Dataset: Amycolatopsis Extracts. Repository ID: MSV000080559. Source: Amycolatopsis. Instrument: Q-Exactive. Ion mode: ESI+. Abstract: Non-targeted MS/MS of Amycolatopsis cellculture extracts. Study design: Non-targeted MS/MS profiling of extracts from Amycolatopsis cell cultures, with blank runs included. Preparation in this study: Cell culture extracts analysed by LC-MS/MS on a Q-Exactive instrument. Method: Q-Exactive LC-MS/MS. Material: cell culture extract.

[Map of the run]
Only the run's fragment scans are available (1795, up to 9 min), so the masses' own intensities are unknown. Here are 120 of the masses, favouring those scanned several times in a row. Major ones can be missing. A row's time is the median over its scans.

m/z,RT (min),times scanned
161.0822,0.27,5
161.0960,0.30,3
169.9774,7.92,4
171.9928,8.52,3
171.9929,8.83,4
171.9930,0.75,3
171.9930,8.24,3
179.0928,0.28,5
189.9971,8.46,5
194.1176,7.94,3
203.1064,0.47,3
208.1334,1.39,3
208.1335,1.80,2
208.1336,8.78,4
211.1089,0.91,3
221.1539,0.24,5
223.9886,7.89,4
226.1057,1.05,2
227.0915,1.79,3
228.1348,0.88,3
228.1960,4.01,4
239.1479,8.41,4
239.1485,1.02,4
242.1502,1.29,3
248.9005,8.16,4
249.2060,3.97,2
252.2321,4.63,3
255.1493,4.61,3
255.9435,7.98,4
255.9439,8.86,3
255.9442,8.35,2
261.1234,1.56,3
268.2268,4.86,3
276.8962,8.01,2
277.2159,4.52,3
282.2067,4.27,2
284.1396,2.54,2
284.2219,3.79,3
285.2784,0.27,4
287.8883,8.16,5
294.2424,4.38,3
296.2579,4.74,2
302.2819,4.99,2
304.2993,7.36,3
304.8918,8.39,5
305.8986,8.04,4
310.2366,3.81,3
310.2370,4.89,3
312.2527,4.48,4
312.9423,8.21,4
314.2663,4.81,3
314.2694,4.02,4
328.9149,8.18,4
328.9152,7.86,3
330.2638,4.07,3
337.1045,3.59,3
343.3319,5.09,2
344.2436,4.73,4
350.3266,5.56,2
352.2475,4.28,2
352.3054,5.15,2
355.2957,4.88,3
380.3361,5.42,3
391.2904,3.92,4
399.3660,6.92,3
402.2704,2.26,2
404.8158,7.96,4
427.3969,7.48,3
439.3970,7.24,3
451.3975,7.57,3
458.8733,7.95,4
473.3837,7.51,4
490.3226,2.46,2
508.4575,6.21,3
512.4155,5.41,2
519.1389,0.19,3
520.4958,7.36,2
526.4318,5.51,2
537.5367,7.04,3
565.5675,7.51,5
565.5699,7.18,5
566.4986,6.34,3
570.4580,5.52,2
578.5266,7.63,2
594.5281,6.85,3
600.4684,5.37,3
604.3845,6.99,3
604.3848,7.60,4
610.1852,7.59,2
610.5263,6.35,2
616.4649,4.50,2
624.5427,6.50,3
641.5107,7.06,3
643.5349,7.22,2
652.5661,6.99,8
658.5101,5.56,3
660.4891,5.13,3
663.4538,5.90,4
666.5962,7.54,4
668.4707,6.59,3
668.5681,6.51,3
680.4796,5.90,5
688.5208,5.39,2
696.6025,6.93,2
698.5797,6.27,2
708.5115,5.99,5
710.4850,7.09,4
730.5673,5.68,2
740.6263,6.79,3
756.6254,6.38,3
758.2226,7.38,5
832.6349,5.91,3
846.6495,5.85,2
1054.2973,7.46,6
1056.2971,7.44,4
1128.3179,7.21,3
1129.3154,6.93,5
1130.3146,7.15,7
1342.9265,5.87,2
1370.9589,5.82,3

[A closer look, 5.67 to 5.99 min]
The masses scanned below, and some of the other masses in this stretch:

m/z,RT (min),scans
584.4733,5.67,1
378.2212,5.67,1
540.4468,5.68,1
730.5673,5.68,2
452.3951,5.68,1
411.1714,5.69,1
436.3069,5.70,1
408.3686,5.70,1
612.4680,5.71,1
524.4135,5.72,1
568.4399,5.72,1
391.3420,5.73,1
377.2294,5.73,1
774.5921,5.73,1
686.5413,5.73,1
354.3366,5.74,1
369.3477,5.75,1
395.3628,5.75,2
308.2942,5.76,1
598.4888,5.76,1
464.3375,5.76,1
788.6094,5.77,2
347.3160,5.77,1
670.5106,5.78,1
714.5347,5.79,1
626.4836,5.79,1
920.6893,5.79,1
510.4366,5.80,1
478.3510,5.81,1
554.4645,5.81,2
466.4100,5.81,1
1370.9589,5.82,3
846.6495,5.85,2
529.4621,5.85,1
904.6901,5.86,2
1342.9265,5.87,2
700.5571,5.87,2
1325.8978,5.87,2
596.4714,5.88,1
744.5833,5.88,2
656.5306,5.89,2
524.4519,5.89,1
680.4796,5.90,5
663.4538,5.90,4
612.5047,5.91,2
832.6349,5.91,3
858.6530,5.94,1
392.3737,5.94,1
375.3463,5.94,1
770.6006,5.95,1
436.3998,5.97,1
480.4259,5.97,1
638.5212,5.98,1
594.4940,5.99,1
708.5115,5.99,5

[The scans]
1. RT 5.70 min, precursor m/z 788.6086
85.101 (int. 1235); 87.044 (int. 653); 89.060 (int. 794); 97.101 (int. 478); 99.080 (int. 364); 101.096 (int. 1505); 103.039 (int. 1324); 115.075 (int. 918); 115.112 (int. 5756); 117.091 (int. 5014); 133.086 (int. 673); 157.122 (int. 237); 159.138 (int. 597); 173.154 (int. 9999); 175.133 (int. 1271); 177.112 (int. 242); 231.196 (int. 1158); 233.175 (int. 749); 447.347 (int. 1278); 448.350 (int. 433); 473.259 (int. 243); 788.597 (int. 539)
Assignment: C40H86NO13+; most likely C40H82O13 as [M+NH4]+. No structure assigned. Class: Organooxygen compounds.
Structure candidates for C40H82O13 [M+NH4]+, most likely first:
- 0.49 CCCCOCC(C)OCC(C)OCC(C)OCC(C)OCC(C)OCC(C)OCC(C)OCC(C)OCC(C)OCC(C)OCC(C)OCC(C)O
- 0.15 CCCCOC(C)COC(C)COC(C)COC(C)COC(C)COC(C)COC(C)COC(C)COC(C)COC(C)COC(C)COC(C)CO
- 0.36 other

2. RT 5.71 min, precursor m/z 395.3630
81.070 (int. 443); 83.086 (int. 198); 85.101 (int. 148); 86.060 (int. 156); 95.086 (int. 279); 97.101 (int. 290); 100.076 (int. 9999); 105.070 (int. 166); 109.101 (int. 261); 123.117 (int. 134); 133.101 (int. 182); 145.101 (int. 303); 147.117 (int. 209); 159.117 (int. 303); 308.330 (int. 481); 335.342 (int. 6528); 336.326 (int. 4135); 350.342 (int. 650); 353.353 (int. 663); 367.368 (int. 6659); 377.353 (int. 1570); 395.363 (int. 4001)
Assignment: Ion formula C24H47N2O2+; adduct and structure open.

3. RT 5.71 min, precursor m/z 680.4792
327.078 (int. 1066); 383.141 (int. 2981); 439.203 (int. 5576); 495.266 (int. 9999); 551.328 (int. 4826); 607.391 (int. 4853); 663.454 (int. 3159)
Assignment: [M+NH4]+ of C42H63O4P, probably Tris(2,4-di-tert-butylphenyl)phosphate, CC(C)(C)c1ccc(OP(=O)(Oc2ccc(C(C)(C)C)cc2C(C)(C)C)Oc2ccc(C(C)(C)C)cc2C(C)(C)C)c(C(C)(C)C)c1. Class: Organic phosphoric acids and derivatives.
Structure candidates for C42H63O4P [M+NH4]+, most likely first:
- 0.84 Tris(2,4-di-tert-butylphenyl)phosphate, CC(C)(C)c1ccc(OP(=O)(Oc2ccc(C(C)(C)C)cc2C(C)(C)C)Oc2ccc(C(C)(C)C)cc2C(C)(C)C)c(C(C)(C)C)c1
- 0.16 other

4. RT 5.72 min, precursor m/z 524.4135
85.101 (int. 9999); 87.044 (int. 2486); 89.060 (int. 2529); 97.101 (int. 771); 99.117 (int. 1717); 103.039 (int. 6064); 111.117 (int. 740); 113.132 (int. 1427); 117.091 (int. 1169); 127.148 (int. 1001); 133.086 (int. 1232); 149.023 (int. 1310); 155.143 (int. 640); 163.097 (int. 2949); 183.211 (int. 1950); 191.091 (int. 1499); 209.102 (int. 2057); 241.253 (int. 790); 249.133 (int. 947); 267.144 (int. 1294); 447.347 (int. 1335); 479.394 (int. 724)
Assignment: By mass alone: 103.039 C4H7O3+, 99.117 C7H15+, 89.060 C4H9O2+, 87.044 C4H7O2+, 85.101 C6H13+.

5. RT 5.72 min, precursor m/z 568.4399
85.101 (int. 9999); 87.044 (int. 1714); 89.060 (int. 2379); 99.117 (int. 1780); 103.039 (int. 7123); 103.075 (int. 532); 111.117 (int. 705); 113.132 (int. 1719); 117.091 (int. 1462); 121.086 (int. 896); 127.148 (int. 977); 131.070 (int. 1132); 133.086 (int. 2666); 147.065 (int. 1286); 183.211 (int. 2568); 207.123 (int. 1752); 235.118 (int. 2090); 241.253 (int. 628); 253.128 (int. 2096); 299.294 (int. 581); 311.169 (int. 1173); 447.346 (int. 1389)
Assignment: Candidate ion formulas, none certain: C29H62NO9+ 0.41. By mass alone: 133.086 C6H13O3+, 103.039 C4H7O3+, 99.117 C7H15+, 89.060 C4H9O2+, 85.101 C6H13+.

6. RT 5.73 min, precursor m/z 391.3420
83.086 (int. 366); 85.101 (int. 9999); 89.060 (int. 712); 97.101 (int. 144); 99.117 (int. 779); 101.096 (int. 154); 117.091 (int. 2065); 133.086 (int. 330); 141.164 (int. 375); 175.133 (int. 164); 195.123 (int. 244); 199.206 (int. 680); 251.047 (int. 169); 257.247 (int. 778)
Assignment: Ion formula C22H47O5+; adduct and structure open. Class: Organooxygen compounds.

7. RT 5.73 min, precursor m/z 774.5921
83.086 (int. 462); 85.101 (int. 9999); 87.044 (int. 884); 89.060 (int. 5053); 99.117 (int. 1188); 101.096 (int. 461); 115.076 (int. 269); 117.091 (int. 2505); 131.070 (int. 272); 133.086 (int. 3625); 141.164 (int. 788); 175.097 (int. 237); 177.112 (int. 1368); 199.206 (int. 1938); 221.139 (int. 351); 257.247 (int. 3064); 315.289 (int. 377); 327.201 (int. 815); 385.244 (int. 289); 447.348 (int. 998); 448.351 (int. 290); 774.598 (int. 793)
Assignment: Peaks explained: 133.086 C6H13O3+, 89.060 C4H9O2+, 85.101 C6H13+. C39H84NO13+; most likely C39H80O13 as [M+NH4]+. No structure assigned.
Structure candidates for C39H80O13 [M+NH4]+, most likely first:
- 0.22 CCCCCCCCCCOCC(C)OCC(C)OCC(C)OCC(C)OCC(C)OCCOCCOCCOCCOCCOCCOCCO (in silico)
- 0.78 other

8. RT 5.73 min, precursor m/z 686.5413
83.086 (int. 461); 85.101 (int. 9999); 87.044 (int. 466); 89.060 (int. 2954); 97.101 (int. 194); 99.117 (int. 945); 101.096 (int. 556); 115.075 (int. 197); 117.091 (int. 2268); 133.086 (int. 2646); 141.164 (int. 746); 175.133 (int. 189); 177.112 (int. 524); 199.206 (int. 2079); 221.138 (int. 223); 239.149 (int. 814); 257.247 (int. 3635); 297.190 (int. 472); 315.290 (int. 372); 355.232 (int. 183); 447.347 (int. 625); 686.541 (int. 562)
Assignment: Fragment formulas: 257.247 C16H33O2+, 85.101 C6H13+. C35H76NO11+; most likely C35H72O11 as [M+NH4]+. No structure assigned.
Structure candidates for C35H72O11 [M+NH4]+, most likely first:
- 0.22 CCCCCCCCCCOCC(C)OCC(C)OCC(C)OCC(C)OCC(C)OCCOCCOCCOCCOCCO (in silico)
- 0.78 other

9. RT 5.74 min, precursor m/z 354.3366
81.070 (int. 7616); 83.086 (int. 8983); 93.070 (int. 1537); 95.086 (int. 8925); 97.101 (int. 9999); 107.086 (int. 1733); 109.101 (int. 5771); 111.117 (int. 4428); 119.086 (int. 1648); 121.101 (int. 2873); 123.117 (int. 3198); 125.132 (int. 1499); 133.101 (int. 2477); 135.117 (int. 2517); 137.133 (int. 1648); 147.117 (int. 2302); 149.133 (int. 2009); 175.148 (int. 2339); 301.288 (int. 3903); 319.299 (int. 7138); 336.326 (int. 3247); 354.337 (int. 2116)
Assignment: Fragments: 97.101 C7H13+, 83.086 C6H11+. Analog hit: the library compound | NCCCCCCCCCCCCCCCC(=O)C1CCCCC1 | [M+H]+ | delta +15.9949 | +O. Likely C22H43NO2, observed as [M+H]+. The formula is firmer than the structure.

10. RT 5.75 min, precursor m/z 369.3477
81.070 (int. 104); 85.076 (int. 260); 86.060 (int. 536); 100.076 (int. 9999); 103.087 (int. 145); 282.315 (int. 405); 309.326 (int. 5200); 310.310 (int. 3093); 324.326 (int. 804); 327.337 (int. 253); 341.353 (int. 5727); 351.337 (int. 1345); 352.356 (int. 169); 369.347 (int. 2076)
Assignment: Assigned product ions: 351.337 C22H43N2O+, 341.353 C21H45N2O+, 324.326 C21H42NO+, 310.310 C20H40NO+, 309.326 C20H41N2+, 100.076 C5H10NO+. C22H45N2O2+ fits the precursor's mass; [M+H]+ of C22H44N2O2. Structure not assigned.

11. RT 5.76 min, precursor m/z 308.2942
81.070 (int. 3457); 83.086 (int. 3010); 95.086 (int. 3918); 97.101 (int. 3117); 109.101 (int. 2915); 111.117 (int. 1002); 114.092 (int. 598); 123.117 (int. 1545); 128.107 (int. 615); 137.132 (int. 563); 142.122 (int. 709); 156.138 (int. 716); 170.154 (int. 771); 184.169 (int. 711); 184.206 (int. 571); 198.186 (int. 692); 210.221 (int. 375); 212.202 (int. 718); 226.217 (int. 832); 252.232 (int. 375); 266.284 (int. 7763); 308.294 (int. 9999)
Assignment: Ion formula C20H38NO+; adduct and structure open.
Structure candidates for C20H37NO [M+H]+, most likely first:
- 0.40 N-[(9Z,12Z)-octadeca-9,12-dienyl]acetamide, CCCCCC=CCC=CCCCCCCCCNC(C)=O
- 0.60 other

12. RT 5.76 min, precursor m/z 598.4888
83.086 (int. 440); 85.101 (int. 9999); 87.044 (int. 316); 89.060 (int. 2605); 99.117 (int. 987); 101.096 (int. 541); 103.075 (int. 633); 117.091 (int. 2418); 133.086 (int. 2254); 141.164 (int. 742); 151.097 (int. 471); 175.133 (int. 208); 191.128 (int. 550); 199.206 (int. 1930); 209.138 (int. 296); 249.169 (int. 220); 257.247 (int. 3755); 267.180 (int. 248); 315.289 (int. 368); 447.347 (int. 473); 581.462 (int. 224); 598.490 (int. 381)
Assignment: Peaks explained: 257.247 C16H33O2+, 85.101 C6H13+. C31H68NO9+; most likely C31H64O9 as [M+NH4]+. No structure assigned. Class: Organooxygen compounds.
Structure candidates for C31H64O9 [M+NH4]+, most likely first:
- 0.22 CCCCCCCCCCOCC(C)OCC(C)OCC(C)OCC(C)OCC(C)OCCOCCOCCO (in silico)
- 0.78 other

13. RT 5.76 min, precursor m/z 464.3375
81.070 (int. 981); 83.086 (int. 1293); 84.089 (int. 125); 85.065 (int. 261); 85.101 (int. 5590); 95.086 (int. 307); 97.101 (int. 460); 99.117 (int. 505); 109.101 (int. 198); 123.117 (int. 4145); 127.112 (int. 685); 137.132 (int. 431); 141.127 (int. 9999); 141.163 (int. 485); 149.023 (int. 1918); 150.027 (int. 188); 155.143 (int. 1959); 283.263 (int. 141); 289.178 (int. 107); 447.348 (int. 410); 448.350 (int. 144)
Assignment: Assigned ions: 155.143 C10H19O+, 149.023 C8H5O3+, 141.127 C9H17O+, 123.117 C9H15+, 85.101 C6H13+, 83.086 C6H11+. C27H46NO5+ fits the precursor's mass; [M+H]+ of C27H45NO5. Structure not assigned.

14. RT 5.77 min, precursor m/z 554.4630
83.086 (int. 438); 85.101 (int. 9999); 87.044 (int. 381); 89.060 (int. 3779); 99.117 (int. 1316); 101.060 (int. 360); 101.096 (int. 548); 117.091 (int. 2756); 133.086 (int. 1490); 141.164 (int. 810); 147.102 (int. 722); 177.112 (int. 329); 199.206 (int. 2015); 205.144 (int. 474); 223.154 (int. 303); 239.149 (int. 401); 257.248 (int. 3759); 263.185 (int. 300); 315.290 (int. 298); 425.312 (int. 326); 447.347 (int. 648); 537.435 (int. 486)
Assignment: C29H64NO8+; most likely C29H60O8 as [M+NH4]+. No structure assigned.
Structure candidates for C29H60O8 [M+NH4]+, most likely first:
- 0.22 CCCCCCCCCCOCC(C)OCC(C)OCC(C)OCC(C)OCC(C)OCCOCCO (in silico)
- 0.78 other

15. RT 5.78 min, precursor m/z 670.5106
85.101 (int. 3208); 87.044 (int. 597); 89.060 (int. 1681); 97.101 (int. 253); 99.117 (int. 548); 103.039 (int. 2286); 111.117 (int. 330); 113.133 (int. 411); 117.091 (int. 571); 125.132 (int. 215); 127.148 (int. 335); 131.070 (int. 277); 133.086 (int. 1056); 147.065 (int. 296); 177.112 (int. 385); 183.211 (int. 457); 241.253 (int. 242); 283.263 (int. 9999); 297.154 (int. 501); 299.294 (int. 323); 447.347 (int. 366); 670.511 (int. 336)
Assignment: C34H72NO11+; most likely C34H68O11 as [M+NH4]+. No structure assigned.
Structure candidates for C34H68O11 [M+NH4]+, most likely first:
- 0.15 CCCCCCCCCCCCCOCC(C)OCC(C)OCC(C)OCCOCCOCCOCCOCCOCC(=O)O (in silico)
- 0.85 other

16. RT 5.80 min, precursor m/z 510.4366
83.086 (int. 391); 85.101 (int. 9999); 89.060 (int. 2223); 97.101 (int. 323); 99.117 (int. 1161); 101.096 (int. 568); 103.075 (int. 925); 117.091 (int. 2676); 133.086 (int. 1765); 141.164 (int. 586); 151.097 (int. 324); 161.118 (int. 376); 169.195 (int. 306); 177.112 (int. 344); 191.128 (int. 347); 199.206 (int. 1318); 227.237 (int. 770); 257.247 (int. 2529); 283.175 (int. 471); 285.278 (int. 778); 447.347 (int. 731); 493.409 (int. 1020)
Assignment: Assigned product ions: 257.247 C16H33O2+, 199.206 C13H27O+, 117.091 C6H13O2+, 85.101 C6H13+. C27H60NO7+; most likely C27H56O7 as [M+NH4]+. No structure assigned. Class: Organooxygen compounds.
Structure candidates for C27H56O7 [M+NH4]+, most likely first:
- 0.16 CCCCCCCCCCOCC(C)OCC(C)OCC(C)OCC(C)OCC(C)OCCO (in silico)
- 0.03 CCCCCCCCCCOCC(C)OCC(C)OCC(C)OCC(C)OCCOCCOC (in silico)
- 0.81 other

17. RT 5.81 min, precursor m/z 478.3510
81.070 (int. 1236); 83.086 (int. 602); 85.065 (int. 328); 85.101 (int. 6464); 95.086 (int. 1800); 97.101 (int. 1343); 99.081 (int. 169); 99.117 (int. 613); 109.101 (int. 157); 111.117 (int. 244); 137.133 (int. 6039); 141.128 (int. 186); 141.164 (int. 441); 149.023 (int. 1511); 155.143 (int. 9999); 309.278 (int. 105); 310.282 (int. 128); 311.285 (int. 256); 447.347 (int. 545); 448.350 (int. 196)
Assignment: Ion formula C28H48NO5+; adduct and structure open.

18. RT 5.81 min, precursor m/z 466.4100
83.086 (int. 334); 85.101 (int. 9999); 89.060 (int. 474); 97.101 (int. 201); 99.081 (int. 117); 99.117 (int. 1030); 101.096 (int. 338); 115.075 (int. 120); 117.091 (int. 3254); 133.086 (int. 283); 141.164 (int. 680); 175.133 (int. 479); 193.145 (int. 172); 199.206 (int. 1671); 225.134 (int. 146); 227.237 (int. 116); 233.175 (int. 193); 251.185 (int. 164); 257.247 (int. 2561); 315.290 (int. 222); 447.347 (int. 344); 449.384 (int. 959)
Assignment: C25H56NO6+; most likely C25H52O6 as [M+NH4]+. No structure assigned.
Structure candidates for C25H52O6 [M+NH4]+, most likely first:
- 0.19 CCCCCCCCCCOCC(C)OCC(C)OCC(C)OCC(C)OCC(C)O (in silico)
- 0.04 CCCCCCCCCCOC(C)COC(C)COC(C)COC(C)COC(C)CO
- 0.77 other

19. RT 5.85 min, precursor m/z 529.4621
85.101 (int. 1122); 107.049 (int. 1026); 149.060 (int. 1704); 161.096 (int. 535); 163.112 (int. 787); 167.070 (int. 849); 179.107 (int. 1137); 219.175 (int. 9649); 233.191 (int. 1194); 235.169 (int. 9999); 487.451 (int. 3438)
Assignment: Assigned product ions: 487.451 C33H59O2+, 235.169 C15H23O2+, 219.175 C15H23O+. Tentative composition C35H61O3+.
Structure candidates for C35H60O3 [M+H]+, most likely first:
- 0.12 CCCCCCCCCCCCCCCCCCOC(=O)C=Cc1cc(C(C)(C)C)c(O)c(C(C)(C)C)c1
- 0.88 other

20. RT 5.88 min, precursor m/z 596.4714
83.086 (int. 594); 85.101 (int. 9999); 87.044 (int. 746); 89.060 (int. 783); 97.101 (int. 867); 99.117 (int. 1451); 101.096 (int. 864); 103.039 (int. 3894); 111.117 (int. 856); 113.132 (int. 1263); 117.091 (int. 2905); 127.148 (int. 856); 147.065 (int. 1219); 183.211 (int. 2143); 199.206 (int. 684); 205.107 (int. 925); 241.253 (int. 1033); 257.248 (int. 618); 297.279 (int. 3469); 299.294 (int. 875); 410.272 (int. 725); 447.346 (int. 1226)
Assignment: Candidate ion formulas, none certain: C35H66NO4S+ 0.12; C31H66NO9+ 0.11. By mass alone: 117.091 C6H13O2+, 113.132 C8H17+, 103.039 C4H7O3+, 99.117 C7H15+, 85.101 C6H13+.

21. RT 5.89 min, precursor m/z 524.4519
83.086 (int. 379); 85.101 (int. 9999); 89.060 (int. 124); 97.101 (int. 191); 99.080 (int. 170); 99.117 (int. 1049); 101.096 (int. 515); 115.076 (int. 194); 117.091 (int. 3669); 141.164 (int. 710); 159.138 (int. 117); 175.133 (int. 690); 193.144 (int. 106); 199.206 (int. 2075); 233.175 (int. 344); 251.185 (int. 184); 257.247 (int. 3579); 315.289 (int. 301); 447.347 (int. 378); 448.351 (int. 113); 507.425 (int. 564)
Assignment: C28H62NO7+; most likely C28H58O7 as [M+NH4]+. No structure assigned. Class: Organooxygen compounds.
Structure candidates for C28H58O7 [M+NH4]+, most likely first:
- 0.22 CCCCCCCCCCOCC(C)OCC(C)OCC(C)OCC(C)OCC(C)OCC(C)O (in silico)
- 0.78 other

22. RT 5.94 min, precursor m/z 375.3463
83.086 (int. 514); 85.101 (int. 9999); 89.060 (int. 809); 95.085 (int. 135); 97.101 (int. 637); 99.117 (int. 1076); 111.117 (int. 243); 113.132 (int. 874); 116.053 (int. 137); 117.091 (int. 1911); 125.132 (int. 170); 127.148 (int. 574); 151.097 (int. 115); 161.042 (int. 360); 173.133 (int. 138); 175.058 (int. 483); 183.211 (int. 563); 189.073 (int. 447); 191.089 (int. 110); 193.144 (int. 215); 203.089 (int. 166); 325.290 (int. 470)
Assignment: C22H47O4+; most likely C22H46O4 as [M+H]+. No structure assigned. Class: Organooxygen compounds.
Structure candidates for C22H46O4 [M+H]+, most likely first:
- 0.18 2-[2-(2-hexadecoxyethoxy)ethoxy]ethanol, CCCCCCCCCCCCCCCCOCCOCCOCCO
- 0.13 CCCCCCCCCCCCCOCC(C)OCC(C)OCC(C)O (in silico)
- 0.03 1-(2-hexyldecoxy)-3-(2-hydroxypropoxy)propan-2-ol, CCCCCCCCC(CCCCCC)COCC(O)COCC(C)O
- 0.66 other

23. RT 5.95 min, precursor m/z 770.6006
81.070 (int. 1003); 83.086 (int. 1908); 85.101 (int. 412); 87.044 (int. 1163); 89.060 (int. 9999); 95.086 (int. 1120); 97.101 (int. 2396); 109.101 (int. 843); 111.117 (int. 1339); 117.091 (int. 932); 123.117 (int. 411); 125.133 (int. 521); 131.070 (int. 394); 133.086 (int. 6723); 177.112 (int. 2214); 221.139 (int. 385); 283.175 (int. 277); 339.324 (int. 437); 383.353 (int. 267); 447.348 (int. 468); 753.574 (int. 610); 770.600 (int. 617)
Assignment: C40H84NO12+; most likely C40H80O12 as [M+NH4]+. No structure assigned.
Structure candidates for C40H80O12 [M+NH4]+, most likely first:
- 0.20 CCCCCCCCC=CCCCCCCCCOCCOCCOCCOCCOCCOCCOCCOCCOCCOCCOCCO (in silico)
- 0.80 other

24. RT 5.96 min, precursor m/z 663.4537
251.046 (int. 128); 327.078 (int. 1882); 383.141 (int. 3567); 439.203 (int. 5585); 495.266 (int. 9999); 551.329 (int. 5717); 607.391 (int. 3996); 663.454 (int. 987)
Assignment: This mass peaks at the same time as that of scan 3, and the two masses fit one molecule, C42H63O4P, as [M+NH4]+ there and [M+H]+ here. Putatively Tris(2,4-di-tert-butylphenyl)phosphate (C42H63O4P, [M+H]+): CC(C)(C)c1ccc(OP(=O)(Oc2ccc(C(C)(C)C)cc2C(C)(C)C)Oc2ccc(C(C)(C)C)cc2C(C)(C)C)c(C(C)(C)C)c1

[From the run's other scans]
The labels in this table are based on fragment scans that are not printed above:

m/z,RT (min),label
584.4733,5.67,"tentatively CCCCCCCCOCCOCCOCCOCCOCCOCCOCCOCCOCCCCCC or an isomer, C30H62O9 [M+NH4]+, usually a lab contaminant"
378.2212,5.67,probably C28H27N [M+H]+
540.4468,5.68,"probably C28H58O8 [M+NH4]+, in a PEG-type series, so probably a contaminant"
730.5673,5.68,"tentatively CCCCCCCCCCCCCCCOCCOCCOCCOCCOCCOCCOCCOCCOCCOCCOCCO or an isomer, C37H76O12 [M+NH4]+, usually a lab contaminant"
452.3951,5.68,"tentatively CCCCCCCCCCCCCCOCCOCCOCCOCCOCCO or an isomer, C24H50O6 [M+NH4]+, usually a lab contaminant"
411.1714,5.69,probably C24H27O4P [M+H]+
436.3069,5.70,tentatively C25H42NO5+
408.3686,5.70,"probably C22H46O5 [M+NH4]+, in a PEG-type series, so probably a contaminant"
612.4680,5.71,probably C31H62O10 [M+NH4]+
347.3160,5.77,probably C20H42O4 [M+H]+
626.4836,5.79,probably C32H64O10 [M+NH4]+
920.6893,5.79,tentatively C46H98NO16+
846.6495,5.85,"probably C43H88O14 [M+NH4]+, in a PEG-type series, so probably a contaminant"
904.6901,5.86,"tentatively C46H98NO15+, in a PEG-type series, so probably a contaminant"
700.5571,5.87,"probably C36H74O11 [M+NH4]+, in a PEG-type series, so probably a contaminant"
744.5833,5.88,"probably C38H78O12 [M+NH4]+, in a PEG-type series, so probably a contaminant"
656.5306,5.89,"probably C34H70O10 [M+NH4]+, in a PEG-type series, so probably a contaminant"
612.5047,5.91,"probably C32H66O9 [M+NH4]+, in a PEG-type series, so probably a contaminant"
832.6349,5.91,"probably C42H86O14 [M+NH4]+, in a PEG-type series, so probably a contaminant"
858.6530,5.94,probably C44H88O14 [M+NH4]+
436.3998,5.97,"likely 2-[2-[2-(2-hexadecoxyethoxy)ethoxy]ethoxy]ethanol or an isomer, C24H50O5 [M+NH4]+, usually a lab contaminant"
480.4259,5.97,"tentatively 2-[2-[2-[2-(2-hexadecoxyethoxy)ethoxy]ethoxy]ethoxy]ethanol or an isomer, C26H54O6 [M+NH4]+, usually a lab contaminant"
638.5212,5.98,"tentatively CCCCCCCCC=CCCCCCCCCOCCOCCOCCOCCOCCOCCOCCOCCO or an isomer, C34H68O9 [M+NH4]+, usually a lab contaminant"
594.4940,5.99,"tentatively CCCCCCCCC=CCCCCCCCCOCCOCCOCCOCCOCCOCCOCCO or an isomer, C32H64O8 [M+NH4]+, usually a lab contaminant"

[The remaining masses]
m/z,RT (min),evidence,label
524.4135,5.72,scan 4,unknown
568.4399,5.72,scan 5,unknown
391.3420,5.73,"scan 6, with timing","probably [M+H]+ of the molecule that gives 408.3686 (C22H46O5), in a PEG-type series, so probably a contaminant"
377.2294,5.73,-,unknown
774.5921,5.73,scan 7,"probably C39H80O13 [M+NH4]+, in a PEG-type series, so probably a contaminant"
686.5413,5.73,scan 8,"probably C35H72O11 [M+NH4]+, in a PEG-type series, so probably a contaminant"
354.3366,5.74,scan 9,probably C22H43NO2 [M+H]+
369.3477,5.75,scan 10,probably C22H44N2O2 [M+H]+
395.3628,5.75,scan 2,C24H47N2O2+
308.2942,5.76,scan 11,C20H38NO+
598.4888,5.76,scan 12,"probably C31H64O9 [M+NH4]+, in a PEG-type series, so probably a contaminant"
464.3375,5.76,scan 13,probably C27H45NO5 [M+H]+
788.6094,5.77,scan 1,"probably C40H82O13 [M+NH4]+, in a PEG-type series, so probably a contaminant"
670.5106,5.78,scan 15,probably C34H68O11 [M+NH4]+
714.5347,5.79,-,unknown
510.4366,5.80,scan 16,"probably C27H56O7 [M+NH4]+, in a PEG-type series, so probably a contaminant"
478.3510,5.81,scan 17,C28H48NO5+
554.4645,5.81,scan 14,"probably C29H60O8 [M+NH4]+, in a PEG-type series, so probably a contaminant"
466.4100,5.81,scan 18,"probably C25H52O6 [M+NH4]+, in a PEG-type series, so probably a contaminant"
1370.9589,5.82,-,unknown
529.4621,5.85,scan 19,tentatively C35H61O3+
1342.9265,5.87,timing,"probably [2M+NH4]+ of the molecule that gives 663.4538 (putatively Tris(2,4-di-tert-butylphenyl)phosphate), usually a lab contaminant"
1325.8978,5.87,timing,"probably [2M+H]+ of the molecule that gives 663.4538 (putatively Tris(2,4-di-tert-butylphenyl)phosphate), usually a lab contaminant"
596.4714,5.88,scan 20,unknown
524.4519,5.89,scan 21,"probably C28H58O7 [M+NH4]+, in a PEG-type series, so probably a contaminant"
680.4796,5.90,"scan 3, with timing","probably [M+NH4]+ of the molecule that gives 663.4538 (putatively Tris(2,4-di-tert-butylphenyl)phosphate), usually a lab contaminant"
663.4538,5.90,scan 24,"putatively Tris(2,4-di-tert-butylphenyl)phosphate, C42H63O4P [M+H]+, usually a lab contaminant"
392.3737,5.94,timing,probably [M+NH4]+ of the molecule that gives 375.3463 (C22H46O4)
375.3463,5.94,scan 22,probably C22H46O4 [M+H]+
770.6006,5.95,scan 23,probably C40H80O12 [M+NH4]+
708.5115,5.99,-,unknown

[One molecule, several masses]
- At 5.70 min, 2 masses probably come from one molecule, C22H46O5, in a PEG-type series, so probably a contaminant: 408.3686 [M+NH4]+ and 391.3420 [M+H]+.
- At 5.90 min, 4 masses probably come from one molecule, putatively Tris(2,4-di-tert-butylphenyl)phosphate (C42H63O4P), usually a lab contaminant: 663.4538 [M+H]+, 680.4796 [M+NH4]+, 1325.8978 [2M+H]+ and 1342.9265 [2M+NH4]+.
- At 5.94 min, 2 masses probably come from one molecule, C22H46O4: 375.3463 [M+H]+ and 392.3737 [M+NH4]+.